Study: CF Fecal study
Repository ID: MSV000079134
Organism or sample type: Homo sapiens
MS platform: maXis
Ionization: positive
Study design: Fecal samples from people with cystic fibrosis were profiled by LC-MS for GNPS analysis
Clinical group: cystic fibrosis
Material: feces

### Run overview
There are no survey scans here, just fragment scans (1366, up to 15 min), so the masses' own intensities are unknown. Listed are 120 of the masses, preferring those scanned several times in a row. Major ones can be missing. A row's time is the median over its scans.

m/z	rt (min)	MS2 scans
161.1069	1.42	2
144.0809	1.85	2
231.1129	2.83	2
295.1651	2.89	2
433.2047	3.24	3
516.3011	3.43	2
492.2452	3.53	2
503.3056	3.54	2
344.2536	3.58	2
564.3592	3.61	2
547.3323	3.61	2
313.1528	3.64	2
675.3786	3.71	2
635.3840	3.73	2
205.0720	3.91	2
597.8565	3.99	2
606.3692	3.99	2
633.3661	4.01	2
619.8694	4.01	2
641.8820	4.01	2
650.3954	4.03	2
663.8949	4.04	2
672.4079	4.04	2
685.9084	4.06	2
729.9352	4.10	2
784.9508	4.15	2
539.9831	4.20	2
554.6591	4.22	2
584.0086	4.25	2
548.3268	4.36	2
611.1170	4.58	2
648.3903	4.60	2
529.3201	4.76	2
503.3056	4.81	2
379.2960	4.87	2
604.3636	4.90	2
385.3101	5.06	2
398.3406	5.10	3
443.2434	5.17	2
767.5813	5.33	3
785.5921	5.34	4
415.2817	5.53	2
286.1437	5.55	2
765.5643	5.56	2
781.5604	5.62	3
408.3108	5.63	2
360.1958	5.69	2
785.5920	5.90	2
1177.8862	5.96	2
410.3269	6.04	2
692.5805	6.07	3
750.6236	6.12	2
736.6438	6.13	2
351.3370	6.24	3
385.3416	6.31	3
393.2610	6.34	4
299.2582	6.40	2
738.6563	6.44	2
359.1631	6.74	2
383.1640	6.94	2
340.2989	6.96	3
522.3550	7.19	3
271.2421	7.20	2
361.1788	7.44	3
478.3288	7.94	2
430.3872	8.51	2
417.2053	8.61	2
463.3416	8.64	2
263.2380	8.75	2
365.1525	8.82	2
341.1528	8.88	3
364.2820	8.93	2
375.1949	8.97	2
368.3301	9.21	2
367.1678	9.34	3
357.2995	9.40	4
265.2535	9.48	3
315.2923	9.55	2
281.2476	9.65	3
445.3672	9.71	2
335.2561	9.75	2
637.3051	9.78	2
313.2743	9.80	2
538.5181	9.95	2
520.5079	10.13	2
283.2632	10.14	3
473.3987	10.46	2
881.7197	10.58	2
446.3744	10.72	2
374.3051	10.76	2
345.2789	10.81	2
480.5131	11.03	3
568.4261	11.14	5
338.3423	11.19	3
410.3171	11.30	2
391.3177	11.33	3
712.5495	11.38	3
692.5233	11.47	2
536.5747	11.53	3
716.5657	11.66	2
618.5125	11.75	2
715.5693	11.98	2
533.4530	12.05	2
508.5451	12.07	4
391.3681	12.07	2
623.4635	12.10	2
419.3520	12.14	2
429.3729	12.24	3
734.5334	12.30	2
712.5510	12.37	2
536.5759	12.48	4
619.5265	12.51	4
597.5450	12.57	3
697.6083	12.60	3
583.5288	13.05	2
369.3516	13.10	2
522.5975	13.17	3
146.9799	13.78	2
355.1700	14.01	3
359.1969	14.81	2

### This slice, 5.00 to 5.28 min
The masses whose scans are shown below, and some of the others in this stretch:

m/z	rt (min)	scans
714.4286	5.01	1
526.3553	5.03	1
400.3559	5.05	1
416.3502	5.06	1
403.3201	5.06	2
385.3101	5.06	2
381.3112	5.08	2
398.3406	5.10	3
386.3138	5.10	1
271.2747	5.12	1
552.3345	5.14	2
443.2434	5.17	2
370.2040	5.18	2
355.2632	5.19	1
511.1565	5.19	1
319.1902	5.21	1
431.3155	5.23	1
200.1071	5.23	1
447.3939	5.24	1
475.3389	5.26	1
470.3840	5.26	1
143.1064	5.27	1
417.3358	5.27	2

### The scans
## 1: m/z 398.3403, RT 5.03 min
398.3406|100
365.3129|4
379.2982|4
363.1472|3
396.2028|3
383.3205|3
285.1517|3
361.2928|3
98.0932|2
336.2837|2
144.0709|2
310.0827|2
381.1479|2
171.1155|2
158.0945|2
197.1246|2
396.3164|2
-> Ion formula C27H44NO+; adduct and structure open. A better scan would help confirm this.

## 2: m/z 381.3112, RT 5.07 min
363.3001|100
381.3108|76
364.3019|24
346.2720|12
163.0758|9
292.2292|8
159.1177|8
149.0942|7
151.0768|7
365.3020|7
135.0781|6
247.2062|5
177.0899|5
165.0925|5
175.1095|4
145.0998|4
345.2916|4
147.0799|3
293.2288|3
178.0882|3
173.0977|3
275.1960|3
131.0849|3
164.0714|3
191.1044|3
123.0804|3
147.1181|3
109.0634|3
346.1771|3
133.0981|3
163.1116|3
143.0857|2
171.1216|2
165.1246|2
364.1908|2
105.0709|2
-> Tentative composition C22H41N2O3+. A better scan would help confirm this.
Fragment ions: 381.3108 = C22H41N2O3+ precursor; 363.3001 = C22H39N2O2+ loss of H2O; 346.2720 = C22H36NO2+ loss of H2O + NH3; 247.2062 = C17H27O+ loss of C5H14N2O2; 177.0899 = C11H13O2+; 163.0758 = C10H11O2+; 159.1177 = C12H15+

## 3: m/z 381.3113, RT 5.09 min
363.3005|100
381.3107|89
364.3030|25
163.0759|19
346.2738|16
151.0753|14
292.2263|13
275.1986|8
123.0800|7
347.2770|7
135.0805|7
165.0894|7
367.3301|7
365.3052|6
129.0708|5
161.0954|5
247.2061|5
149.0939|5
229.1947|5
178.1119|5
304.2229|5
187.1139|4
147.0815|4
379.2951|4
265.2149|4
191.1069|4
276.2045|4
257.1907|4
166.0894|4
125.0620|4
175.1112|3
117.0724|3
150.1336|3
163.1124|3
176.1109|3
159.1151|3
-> Tentative composition C22H41N2O3+.
Fragment ions: 381.3107 = C22H41N2O3+ precursor; 363.3005 = C22H39N2O2+ loss of H2O; 346.2738 = C22H36NO2+ loss of H2O + NH3; 292.2263 = C18H30NO2+ loss of C4H11NO; 265.2149 = C17H29O2+ loss of C5H12N2O; 247.2061 = C17H27O+ loss of C5H14N2O2; 191.1069 = C12H15O2+; 163.0759 = C10H11O2+; 161.0954 = C11H13O+; 151.0753 = C9H11O2+; 135.0805 = C9H11O+; 123.0800 = C8H11O+

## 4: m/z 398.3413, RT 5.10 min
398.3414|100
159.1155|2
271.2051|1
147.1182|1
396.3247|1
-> Ion formula C27H44NO+; adduct and structure open.

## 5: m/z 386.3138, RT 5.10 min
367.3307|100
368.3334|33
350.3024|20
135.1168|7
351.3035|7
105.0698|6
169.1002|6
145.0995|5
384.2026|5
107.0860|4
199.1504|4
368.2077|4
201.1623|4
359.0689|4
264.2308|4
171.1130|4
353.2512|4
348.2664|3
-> Fragments with one fitting formula: 135.1168 C10H15+, 105.0698 C8H9+.

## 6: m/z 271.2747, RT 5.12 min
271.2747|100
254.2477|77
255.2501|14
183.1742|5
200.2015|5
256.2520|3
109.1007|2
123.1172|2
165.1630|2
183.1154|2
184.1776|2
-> C16H34N2O, seen as [M+H]+. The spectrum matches putrescine-C12:0, CCCCCCCCCCCC(=O)NCCCCN (MSI level 2). The spectrum does not place double bonds or branches.
Fragment ions: 271.2747 = C16H35N2O+ precursor; 254.2477 = C16H32NO+ loss of NH3; 200.2015 = C12H26NO+ loss of C4H9N; 183.1742 = C12H23O+ loss of C4H12N2; 123.1172 = C9H15+; 109.1007 = C8H13+

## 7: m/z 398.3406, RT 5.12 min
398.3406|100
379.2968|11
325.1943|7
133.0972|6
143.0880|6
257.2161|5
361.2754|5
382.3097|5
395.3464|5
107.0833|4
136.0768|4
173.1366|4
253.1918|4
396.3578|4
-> Ion formula C27H44NO+; adduct and structure open. A better scan would help confirm this.

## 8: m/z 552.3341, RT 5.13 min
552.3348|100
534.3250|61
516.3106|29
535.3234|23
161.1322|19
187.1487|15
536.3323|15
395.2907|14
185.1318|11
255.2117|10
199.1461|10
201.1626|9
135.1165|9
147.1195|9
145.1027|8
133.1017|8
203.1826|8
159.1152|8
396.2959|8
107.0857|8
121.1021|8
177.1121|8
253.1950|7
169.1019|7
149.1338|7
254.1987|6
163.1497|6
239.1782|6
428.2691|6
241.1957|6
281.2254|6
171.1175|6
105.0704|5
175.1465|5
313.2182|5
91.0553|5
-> Tentative composition C30H50NO6S+. A better scan would help confirm this.
Fragment ions: 552.3348 = C30H50NO6S+ precursor; 534.3250 = C30H48NO5S+ loss of H2O; 516.3106 = C30H46NO4S+ loss of 2 H2O; 313.2182 = C18H33O2S+; 281.2254 = C21H29+; 255.2117 = C19H27+; 253.1950 = C19H25+; 241.1957 = C18H25+; 239.1782 = C18H23+; 203.1826 = C12H27S+; 201.1626 = C15H21+; 187.1487 = C14H19+; 185.1318 = C14H17+; 171.1175 = C13H15+; 169.1019 = C13H13+; 161.1322 = C12H17+; 147.1195 = C8H19S+; 135.1165 = C10H15+; 133.1017 = C10H13+; 121.1021 = C9H13+; 107.0857 = C8H11+; 105.0704 = C8H9+

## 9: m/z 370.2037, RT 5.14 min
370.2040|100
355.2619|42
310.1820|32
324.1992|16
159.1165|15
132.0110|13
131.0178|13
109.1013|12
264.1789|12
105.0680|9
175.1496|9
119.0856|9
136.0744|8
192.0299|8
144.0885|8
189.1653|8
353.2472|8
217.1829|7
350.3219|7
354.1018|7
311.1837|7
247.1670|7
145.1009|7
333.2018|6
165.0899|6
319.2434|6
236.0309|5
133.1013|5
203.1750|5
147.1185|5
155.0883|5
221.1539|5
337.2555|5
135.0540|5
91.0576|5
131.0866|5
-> Ion formula C19H32NO4S+; adduct and structure open. A better scan would help confirm this.

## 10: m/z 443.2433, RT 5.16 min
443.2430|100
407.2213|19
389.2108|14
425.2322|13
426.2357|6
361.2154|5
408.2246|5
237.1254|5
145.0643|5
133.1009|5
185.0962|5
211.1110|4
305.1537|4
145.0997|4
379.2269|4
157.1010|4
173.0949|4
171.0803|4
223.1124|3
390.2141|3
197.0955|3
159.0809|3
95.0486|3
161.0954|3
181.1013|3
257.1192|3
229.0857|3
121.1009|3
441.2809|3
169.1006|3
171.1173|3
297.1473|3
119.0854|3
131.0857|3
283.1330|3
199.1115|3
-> Likely formula C26H34O6 ([M+H]+, ion C26H35O6+).
Fragment ions: 443.2430 = C26H35O6+ precursor; 425.2322 = C26H33O5+ loss of H2O; 407.2213 = C26H31O4+ loss of 2 H2O; 389.2108 = C26H29O3+ loss of 3 H2O; 379.2269 = C25H31O3+ loss of CH2O2 + H2O; 361.2154 = C25H29O2+; 297.1473 = C19H21O3+ loss of C7H14O3; 283.1330 = C18H19O3+ loss of C8H16O3; 229.0857 = C14H13O3+; 223.1124 = C16H15O+; 211.1110 = C15H15O+; 199.1115 = C14H15O+; 197.0955 = C14H13O+; 185.0962 = C13H13O+; 181.1013 = C14H13+; 173.0949 = C12H13O+; 171.1173 = C13H15+; 171.0803 = C12H11O+; 169.1006 = C13H13+; 161.0954 = C11H13O+; 159.0809 = C11H11O+; 157.1010 = C12H13+; 145.0643 = C10H9O+; 133.1009 = C10H13+; 131.0857 = C10H11+; 121.1009 = C9H13+; 119.0854 = C9H11+; 95.0486 = C6H7O+

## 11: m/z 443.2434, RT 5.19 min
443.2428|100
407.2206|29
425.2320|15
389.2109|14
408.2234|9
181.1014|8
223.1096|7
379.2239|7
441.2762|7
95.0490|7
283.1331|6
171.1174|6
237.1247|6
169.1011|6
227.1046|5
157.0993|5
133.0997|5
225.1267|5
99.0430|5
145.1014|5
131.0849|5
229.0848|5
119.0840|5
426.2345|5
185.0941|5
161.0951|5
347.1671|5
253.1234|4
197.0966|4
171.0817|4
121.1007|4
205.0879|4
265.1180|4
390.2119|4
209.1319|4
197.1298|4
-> Ion formula C26H35O6+; adduct and structure open.
Chance of each structure for C26H34O6 [M+H]+: CC1(C)C(=O)C=CC2(C)C1CC(O)C1(C)C2CCC2(C)C(C3=CC(=O)OC3O)CC(=O)C21, p=15%; CC1(C)C(=O)C=CC2(C)C1CC(O)C1(C)C2CCC2(C)C(C3=CC(O)OC3=O)CC(=O)C21, p=5%; not listed, p=80%
Fragment ions: 443.2428 = C26H35O6+ precursor; 425.2320 = C26H33O5+ loss of H2O; 407.2206 = C26H31O4+ loss of 2 H2O; 389.2109 = C26H29O3+ loss of 3 H2O; 283.1331 = C18H19O3+ loss of C8H16O3; 253.1234 = C17H17O2+ loss of C9H18O4; 229.0848 = C14H13O3+; 225.1267 = C16H17O+; 209.1319 = C16H17+; 197.0966 = C14H13O+; 181.1014 = C14H13+; 171.1174 = C13H15+; 169.1011 = C13H13+; 161.0951 = C11H13O+; 145.1014 = C11H13+; 131.0849 = C10H11+; 121.1007 = C9H13+; 99.0430 = C5H7O2+; 95.0490 = C6H7O+

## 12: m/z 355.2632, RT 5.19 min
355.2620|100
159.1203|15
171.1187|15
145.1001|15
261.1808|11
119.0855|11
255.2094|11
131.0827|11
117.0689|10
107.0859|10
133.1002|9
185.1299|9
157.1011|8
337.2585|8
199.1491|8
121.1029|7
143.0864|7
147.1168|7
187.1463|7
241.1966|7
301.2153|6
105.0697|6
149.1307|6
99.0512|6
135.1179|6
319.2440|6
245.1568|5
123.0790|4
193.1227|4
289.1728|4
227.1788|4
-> Ion formula C24H35O2+; adduct and structure open.

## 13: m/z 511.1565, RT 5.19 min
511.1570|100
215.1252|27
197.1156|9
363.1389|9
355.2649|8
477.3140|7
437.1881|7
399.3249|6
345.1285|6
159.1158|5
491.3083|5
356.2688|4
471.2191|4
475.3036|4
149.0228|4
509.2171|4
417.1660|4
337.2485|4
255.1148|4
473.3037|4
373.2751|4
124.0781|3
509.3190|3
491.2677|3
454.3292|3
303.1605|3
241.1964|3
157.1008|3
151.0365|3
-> Fragments with one fitting formula: 159.1158 C12H15+, 157.1008 C12H13+.

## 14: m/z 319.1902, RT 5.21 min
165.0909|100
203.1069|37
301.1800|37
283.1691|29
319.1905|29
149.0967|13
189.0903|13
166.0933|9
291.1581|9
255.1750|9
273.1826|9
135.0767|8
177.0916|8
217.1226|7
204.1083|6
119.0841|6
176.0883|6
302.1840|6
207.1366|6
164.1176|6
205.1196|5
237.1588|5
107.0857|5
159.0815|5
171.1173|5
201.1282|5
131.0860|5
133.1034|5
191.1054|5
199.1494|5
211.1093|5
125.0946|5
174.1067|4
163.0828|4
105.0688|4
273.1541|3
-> Likely formula C19H26O4 ([M+H]+, ion C19H27O4+).
Chance of each structure for C19H26O4 [M+H]+: Cc1c(C)c2c(c(C)c1O)C=CC(C)(CCCC(C)C(=O)O)O2 (in silico), p=12%; not listed, p=88%
Fragment ions: 319.1905 = C19H27O4+ precursor; 301.1800 = C19H25O3+ loss of H2O; 291.1581 = C17H23O4+ loss of C2H4; 283.1691 = C19H23O2+ loss of 2 H2O; 255.1750 = C18H23O+ loss of CH2O2 + H2O; 217.1226 = C14H17O2+ loss of C5H10O2; 207.1366 = C13H19O2+ loss of C6H8O2; 203.1069 = C13H15O2+ loss of C6H12O2; 201.1282 = C14H17O+ loss of C5H10O3; 191.1054 = C12H15O2+ loss of C7H12O2; 189.0903 = C12H13O2+ loss of C7H14O2; 177.0916 = C11H13O2+ loss of C8H14O2; 171.1173 = C13H15+ loss of C6H12O4; 165.0909 = C10H13O2+ loss of C9H14O2; 149.0967 = C10H13O+ loss of C9H14O3; 131.0860 = C10H11+ loss of C9H16O4; 107.0857 = C8H11+

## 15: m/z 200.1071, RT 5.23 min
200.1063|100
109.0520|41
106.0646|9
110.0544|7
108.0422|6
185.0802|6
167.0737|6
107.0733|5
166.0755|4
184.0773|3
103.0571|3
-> Likely formula C13H13NO ([M+H]+, ion C13H14NO+). Likely class: Benzene and substituted derivatives.
Fragment ions: 200.1063 = C13H14NO+ precursor; 167.0737 = C12H9N+•; 109.0520 = C6H7NO+•; 107.0733 = C7H9N+•; 106.0646 = C7H8N+ loss of C6H6O

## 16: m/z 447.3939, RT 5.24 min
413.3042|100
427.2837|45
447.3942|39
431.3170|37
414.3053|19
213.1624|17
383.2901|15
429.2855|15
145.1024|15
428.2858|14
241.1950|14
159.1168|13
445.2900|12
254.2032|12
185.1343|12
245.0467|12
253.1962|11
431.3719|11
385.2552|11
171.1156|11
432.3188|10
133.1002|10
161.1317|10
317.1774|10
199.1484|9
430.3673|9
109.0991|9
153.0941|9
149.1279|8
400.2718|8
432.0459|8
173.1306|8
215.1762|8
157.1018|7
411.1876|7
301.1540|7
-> Fragments with one fitting formula: 161.1317 C12H17+, 159.1168 C12H15+, 157.1018 C12H13+, 149.1279 C6H17N2O2+, 133.1002 C10H13+.

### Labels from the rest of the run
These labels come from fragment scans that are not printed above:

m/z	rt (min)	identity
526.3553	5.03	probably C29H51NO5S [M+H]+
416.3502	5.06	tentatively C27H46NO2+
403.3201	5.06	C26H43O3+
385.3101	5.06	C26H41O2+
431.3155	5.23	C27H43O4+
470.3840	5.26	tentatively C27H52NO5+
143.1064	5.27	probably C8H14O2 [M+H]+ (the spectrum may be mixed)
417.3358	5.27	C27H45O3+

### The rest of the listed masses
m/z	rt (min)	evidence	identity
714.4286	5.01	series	likely a PEG-type polymer or detergent, in a series 44.026 Da apart in neutral mass
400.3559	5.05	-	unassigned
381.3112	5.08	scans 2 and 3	tentatively C22H41N2O3+
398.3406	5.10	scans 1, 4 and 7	probably C27H44NO+
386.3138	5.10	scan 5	unassigned
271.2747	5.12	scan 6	putatively putrescine-C12:0 or an isomer, C16H34N2O [M+H]+
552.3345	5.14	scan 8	tentatively C30H50NO6S+
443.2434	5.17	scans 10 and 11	probably C26H34O6 [M+H]+
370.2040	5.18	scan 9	probably C19H32NO4S+
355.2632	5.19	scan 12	probably C24H35O2+
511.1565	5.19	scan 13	unassigned
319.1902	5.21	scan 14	probably C19H26O4 [M+H]+
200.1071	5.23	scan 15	probably C13H13NO [M+H]+
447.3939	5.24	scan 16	unassigned
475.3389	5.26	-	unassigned